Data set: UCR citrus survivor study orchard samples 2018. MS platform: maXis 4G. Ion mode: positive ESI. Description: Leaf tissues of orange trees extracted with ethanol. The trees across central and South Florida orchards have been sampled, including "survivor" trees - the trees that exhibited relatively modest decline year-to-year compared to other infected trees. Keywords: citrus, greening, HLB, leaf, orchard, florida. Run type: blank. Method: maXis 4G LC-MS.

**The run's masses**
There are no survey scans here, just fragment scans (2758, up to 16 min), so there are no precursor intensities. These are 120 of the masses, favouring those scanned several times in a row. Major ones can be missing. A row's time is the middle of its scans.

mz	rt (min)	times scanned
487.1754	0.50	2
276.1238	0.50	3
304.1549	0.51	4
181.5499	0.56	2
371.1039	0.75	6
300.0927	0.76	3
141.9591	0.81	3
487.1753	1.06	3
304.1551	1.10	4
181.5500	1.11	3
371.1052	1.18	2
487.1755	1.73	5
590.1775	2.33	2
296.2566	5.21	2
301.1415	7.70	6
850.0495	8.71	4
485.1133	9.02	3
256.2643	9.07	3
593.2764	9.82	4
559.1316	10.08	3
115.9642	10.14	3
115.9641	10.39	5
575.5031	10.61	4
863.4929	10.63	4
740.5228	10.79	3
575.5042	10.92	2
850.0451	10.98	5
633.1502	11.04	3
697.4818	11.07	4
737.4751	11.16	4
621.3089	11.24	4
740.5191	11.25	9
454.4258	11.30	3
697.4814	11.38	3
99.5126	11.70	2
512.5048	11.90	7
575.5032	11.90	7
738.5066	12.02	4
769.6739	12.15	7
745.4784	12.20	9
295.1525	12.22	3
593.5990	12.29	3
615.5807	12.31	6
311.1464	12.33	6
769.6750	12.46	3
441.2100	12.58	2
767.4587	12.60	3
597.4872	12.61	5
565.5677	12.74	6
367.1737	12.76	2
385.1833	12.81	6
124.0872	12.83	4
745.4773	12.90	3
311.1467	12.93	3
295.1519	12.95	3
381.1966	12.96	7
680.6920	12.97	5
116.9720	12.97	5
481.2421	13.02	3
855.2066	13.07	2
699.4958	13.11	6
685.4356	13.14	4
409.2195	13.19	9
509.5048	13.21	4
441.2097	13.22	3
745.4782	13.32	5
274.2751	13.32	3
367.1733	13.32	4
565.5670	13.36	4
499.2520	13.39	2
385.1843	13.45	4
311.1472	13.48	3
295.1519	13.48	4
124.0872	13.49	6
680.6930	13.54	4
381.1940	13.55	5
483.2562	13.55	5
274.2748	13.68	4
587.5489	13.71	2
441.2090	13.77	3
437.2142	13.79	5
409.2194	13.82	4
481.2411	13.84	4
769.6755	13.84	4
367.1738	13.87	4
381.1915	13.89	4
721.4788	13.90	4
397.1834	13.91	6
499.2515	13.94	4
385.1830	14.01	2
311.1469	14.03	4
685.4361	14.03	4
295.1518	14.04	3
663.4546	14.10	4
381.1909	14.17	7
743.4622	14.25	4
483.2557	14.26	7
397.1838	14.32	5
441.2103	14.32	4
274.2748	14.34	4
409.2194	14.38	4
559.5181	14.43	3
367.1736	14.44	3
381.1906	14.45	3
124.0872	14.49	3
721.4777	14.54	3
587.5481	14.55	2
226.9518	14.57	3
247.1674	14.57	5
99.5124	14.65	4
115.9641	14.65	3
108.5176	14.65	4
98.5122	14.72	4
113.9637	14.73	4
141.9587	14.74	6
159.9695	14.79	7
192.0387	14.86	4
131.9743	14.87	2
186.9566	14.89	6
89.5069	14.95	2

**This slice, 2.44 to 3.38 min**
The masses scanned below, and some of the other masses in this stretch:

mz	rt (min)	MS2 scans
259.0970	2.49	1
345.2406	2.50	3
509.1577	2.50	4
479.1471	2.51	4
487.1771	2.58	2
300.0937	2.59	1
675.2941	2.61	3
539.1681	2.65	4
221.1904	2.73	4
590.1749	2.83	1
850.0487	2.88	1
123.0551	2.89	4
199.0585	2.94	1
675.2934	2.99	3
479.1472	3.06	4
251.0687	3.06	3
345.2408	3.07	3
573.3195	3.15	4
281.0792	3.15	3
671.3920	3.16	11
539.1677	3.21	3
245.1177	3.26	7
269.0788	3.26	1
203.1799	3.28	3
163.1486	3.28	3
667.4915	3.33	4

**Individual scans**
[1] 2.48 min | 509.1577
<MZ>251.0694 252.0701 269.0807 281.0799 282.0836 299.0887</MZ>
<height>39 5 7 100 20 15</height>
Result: Ion formula probably C26H30KO8+. This ion alone may not settle the call. Estimated probability 0.50.
Peak formulas, by exact mass:
299.0887 = C12H20KO6+
269.0807 = C16H13O4+
251.0694 = C16H11O3+

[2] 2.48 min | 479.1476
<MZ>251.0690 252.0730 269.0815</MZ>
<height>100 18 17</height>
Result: Ion formula C28H24NaO6+; adduct and structure open. Estimated probability 0.99.
Peak formulas, by exact mass:
269.0815 = C16H13O4+

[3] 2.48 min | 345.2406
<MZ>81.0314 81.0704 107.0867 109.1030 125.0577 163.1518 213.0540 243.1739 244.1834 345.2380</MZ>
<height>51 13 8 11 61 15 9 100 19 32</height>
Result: Ion formula probably C20H34NaO3+. Estimated probability 0.81.
Peak formulas, by exact mass:
345.2380 = precursor
243.1739 = C17H23O+
125.0577 = C5H10NaO2+
81.0704 = C6H9+
81.0314 = C3H6NaO+

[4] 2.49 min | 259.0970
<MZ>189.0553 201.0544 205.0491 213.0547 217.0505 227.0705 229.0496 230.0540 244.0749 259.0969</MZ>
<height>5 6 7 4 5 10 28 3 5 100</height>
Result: Ion formula C15H15O4+; adduct and structure open. Estimated probability 1.00. Likely class: Coumarins and derivatives.
Peak formulas, by exact mass:
259.0969 = precursor
229.0496 = C13H9O4+
227.0705 = C14H11O3+
217.0505 = C12H9O4+
213.0547 = C13H9O3+
205.0491 = C11H9O4+
201.0544 = C12H9O3+
189.0553 = C11H9O3+

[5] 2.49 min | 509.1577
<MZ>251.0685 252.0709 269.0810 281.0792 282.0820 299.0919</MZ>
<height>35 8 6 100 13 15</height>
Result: Tentatively Limonin, CC1(C)OC2CC(=O)OCC23C1CC(=O)C1(C)C3CCC2(C)C(c3ccoc3)OC(=O)C3OC321 or a related isomer (C26H30O8, [M+K]+). This ion alone may not settle the call. Estimated probability 0.58.
Peak formulas, by exact mass:
299.0919 = C17H15O5+
269.0810 = C16H13O4+
251.0685 = C11H16KO4+

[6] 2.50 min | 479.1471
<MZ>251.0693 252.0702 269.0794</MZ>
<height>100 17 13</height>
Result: Ion formula C28H24NaO6+; adduct and structure open. Estimated probability 0.99. Likely class: Coumarins and derivatives.
Peak formulas, by exact mass:
251.0693 = C16H11O3+

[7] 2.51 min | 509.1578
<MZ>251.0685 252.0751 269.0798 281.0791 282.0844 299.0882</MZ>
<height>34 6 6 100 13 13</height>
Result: Tentatively Limonin, CC1(C)OC2CC(=O)OCC23C1CC(=O)C1(C)C3CCC2(C)C(c3ccoc3)OC(=O)C3OC321 or a related isomer (C26H30O8, [M+K]+). This ion alone may not settle the call. Estimated probability 0.52.
Peak formulas, by exact mass:
299.0882 = C12H20KO6+
251.0685 = C11H16KO4+

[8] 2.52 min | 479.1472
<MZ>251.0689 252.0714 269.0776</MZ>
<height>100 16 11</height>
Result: Ion formula C28H24NaO6+; adduct and structure open. Estimated probability 0.99. Likely class: Coumarins and derivatives.
Peak formulas, by exact mass:
269.0776 = C14H14NaO4+

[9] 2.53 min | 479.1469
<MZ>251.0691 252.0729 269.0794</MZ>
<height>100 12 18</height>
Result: Ion formula C28H24NaO6+; adduct and structure open. Estimated probability 0.99. Likely class: Coumarins and derivatives.

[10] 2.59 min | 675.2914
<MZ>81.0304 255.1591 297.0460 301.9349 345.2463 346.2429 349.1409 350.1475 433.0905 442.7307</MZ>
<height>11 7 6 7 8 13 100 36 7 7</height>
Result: Ion formula probably C40H44NaO8+. This ion alone may not settle the call. Estimated probability 0.59.
Peak formulas, by exact mass:
350.1475 = C20H23NaO4+•
349.1409 = C20H22NaO4+
255.1591 = C14H23O4+
81.0304 = C3H6NaO+

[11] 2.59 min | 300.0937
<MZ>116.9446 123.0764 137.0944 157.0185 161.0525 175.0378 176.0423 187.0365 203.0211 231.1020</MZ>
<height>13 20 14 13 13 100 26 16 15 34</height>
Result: No confident formula. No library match.

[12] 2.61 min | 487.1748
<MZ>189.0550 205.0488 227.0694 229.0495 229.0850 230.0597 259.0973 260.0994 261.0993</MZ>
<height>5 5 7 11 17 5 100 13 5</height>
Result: Tentative formulas, best first: C21H31N2O9S+, score 0.21. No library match.

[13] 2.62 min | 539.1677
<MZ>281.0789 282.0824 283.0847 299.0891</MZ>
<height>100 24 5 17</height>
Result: Ion formula C30H28NaO8+; adduct and structure open. Estimated probability 0.99.
Peak formulas, by exact mass:
299.0891 = C15H16NaO5+
281.0789 = C15H14NaO4+

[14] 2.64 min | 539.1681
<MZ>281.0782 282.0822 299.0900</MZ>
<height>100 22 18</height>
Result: Ion formula C30H28NaO8+; adduct and structure open. Estimated probability 0.99.
Peak formulas, by exact mass:
281.0782 = C15H14NaO4+

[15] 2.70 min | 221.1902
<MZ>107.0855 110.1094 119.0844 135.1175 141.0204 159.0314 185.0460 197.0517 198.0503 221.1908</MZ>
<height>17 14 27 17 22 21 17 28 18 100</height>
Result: Ion formula C15H25O+; adduct and structure open.

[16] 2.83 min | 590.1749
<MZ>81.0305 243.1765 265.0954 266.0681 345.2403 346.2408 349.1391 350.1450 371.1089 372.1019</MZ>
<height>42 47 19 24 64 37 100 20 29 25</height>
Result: Mass differences fit C12H20O10 to 266.0681. No confident formula. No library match.

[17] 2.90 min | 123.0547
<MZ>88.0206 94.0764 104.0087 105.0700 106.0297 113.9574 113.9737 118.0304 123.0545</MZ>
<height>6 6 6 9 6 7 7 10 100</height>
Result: Ion formula probably C6H7N2O+. This scan alone may not settle the call.

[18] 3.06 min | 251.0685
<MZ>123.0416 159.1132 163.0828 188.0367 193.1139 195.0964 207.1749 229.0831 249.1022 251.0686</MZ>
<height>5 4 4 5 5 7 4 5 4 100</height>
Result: Ion formula C14H12NaO3+; adduct and structure open. This ion alone may not settle the call.

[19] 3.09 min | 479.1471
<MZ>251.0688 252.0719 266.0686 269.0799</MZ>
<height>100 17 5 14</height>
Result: Ion formula C28H24NaO6+; adduct and structure open. Estimated probability 0.99. Likely class: Coumarins and derivatives.
Peak formulas, by exact mass:
269.0799 = C16H13O4+

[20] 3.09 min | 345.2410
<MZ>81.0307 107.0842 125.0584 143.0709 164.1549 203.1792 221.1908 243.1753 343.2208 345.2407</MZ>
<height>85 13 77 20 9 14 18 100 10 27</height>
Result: Ion C20H34NaO3+, likely [M+Na]+ of C20H34O3; structure open. This scan alone may not settle the call. Estimated probability 0.72.
Peak formulas, by exact mass:
345.2407 = precursor
243.1753 = C17H23O+
221.1908 = C15H25O+
203.1792 = C15H23+
143.0709 = C7H11O3+
81.0307 = C3H6NaO+

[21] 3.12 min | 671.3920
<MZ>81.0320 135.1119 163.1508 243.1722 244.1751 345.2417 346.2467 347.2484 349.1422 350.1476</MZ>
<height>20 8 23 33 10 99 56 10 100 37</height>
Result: By mass alone: 135.1119 C5H15N2O2+. No confident formula. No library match.

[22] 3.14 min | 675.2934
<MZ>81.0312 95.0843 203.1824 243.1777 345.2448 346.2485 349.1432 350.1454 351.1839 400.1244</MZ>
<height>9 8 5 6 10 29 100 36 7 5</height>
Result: Ion C40H44NaO8+, likely [2M+Na]+ of C20H22O4; structure open. This ion alone may not settle the call. Estimated probability 0.88.
Peak formulas, by exact mass:
349.1432 = C22H21O4+
81.0312 = C3H6NaO+

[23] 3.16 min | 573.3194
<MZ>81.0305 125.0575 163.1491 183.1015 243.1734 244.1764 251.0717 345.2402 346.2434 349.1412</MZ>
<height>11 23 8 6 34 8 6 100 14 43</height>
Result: Ion formula probably C34H46NaO6+. Estimated probability 0.57.
Peak formulas, by exact mass:
349.1412 = C20H22NaO4+
345.2402 = C20H34NaO3+
243.1734 = C17H23O+
183.1015 = C10H15O3+
125.0575 = C5H10NaO2+
81.0305 = C3H6NaO+

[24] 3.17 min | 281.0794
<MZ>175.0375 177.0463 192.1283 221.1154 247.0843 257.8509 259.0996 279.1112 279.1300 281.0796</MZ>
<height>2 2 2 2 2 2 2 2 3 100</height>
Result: Ion formula probably C15H14NaO4+. This scan alone may not settle the call.

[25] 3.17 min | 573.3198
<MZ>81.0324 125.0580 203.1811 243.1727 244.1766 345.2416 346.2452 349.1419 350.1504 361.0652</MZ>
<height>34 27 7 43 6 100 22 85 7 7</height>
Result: Ion formula probably C34H46NaO6+. Estimated probability 0.57.
Peak formulas, by exact mass:
243.1727 = C15H24NaO+
125.0580 = C5H10NaO2+

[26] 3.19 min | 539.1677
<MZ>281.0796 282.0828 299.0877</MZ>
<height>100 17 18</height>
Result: Ion formula C30H28NaO8+; adduct and structure open. Estimated probability 0.99.
Peak formulas, by exact mass:
299.0877 = C15H16NaO5+

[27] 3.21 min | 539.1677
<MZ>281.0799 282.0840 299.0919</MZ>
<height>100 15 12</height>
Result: Ion formula C30H28NaO8+; adduct and structure open. Estimated probability 0.99.
Peak formulas, by exact mass:
299.0919 = C17H15O5+
281.0799 = C17H13O4+

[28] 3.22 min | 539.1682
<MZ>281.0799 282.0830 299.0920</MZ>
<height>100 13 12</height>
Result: Ion formula C30H28NaO8+; adduct and structure open. Estimated probability 0.99.
Peak formulas, by exact mass:
299.0920 = C17H15O5+
281.0799 = C17H13O4+

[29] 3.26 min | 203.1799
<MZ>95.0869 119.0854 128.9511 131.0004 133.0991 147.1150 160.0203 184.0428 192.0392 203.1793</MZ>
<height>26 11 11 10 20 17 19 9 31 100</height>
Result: Ion formula probably C15H23+.

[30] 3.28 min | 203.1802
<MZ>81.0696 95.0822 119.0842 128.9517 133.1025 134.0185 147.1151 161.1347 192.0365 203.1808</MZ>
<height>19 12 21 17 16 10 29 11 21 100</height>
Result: By mass alone: 81.0696 C6H9+. No confident formula. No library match.

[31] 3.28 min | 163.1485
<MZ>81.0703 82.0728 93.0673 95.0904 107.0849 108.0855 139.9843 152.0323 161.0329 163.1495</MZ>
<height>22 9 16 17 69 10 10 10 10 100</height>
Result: Ion formula probably C12H19+.

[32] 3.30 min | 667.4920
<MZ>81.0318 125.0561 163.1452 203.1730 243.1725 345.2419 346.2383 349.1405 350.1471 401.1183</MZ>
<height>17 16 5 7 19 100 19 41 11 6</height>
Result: Ion formula probably C40H68NaO6+. Estimated probability 0.57.
Peak formulas, by exact mass:
345.2419 = C22H33O3+
243.1725 = C15H24NaO+
81.0318 = C3H6NaO+

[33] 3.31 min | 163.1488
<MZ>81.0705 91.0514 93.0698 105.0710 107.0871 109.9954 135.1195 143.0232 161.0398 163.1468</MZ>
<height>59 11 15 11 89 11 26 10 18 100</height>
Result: Ion formula C12H19+; adduct and structure open. This scan alone may not settle the call.

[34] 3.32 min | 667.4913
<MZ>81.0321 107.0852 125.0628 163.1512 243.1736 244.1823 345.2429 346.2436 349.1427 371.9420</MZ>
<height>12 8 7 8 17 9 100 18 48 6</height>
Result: By mass alone: 107.0852 C8H11+. No confident formula. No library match.

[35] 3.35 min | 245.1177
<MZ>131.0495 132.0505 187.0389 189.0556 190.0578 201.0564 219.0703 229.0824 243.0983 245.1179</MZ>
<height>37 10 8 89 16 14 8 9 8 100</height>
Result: Ion formula C15H17O3+; adduct and structure open.

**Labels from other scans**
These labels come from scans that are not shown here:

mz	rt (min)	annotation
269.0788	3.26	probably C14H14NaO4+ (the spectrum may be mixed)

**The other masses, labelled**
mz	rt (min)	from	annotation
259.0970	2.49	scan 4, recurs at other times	C15H15O4+ (perhaps background, or a peak's tail)
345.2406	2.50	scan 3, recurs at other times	tentatively C20H34NaO3+ (perhaps background, or a peak's tail)
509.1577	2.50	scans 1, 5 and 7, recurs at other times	tentatively Limonin or an isomer, C26H30O8 [M+K]+ (perhaps background, or a peak's tail)
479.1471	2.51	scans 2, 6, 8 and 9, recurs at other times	C28H24NaO6+ (perhaps background, or a peak's tail)
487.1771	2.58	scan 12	unknown
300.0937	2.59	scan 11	unknown
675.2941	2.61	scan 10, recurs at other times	tentatively C40H44NaO8+ (perhaps background, or a peak's tail)
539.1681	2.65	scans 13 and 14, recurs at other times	C30H28NaO8+ (perhaps background, or a peak's tail)
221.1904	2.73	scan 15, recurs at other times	probably C15H25O+ (perhaps background, or a peak's tail)
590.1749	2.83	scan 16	unknown
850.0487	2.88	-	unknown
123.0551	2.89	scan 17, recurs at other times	tentatively C6H7N2O+ (perhaps background, or a peak's tail)
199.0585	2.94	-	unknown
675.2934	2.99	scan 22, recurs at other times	probably C20H22O4 [2M+Na]+ (perhaps background, or a peak's tail)
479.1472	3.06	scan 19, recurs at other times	C28H24NaO6+ (perhaps background, or a peak's tail)
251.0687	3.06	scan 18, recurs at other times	probably C14H12NaO3+ (perhaps background, or a peak's tail)
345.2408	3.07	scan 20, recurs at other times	probably C20H34O3 [M+Na]+ (perhaps background, or a peak's tail)
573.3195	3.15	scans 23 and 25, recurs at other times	tentatively C34H46NaO6+ (perhaps background, or a peak's tail)
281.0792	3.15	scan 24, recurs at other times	tentatively C15H14NaO4+ (perhaps background, or a peak's tail)
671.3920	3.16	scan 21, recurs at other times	unknown (perhaps background, or a peak's tail)
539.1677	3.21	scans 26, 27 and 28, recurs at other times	C30H28NaO8+ (perhaps background, or a peak's tail)
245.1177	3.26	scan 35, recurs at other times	probably C15H17O3+ (perhaps background, or a peak's tail)
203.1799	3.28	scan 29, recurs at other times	tentatively C15H23+ (perhaps background, or a peak's tail)
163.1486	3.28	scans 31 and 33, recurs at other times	tentatively C12H19+ (perhaps background, or a peak's tail)
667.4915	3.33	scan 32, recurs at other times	tentatively C40H68NaO6+ (perhaps background, or a peak's tail)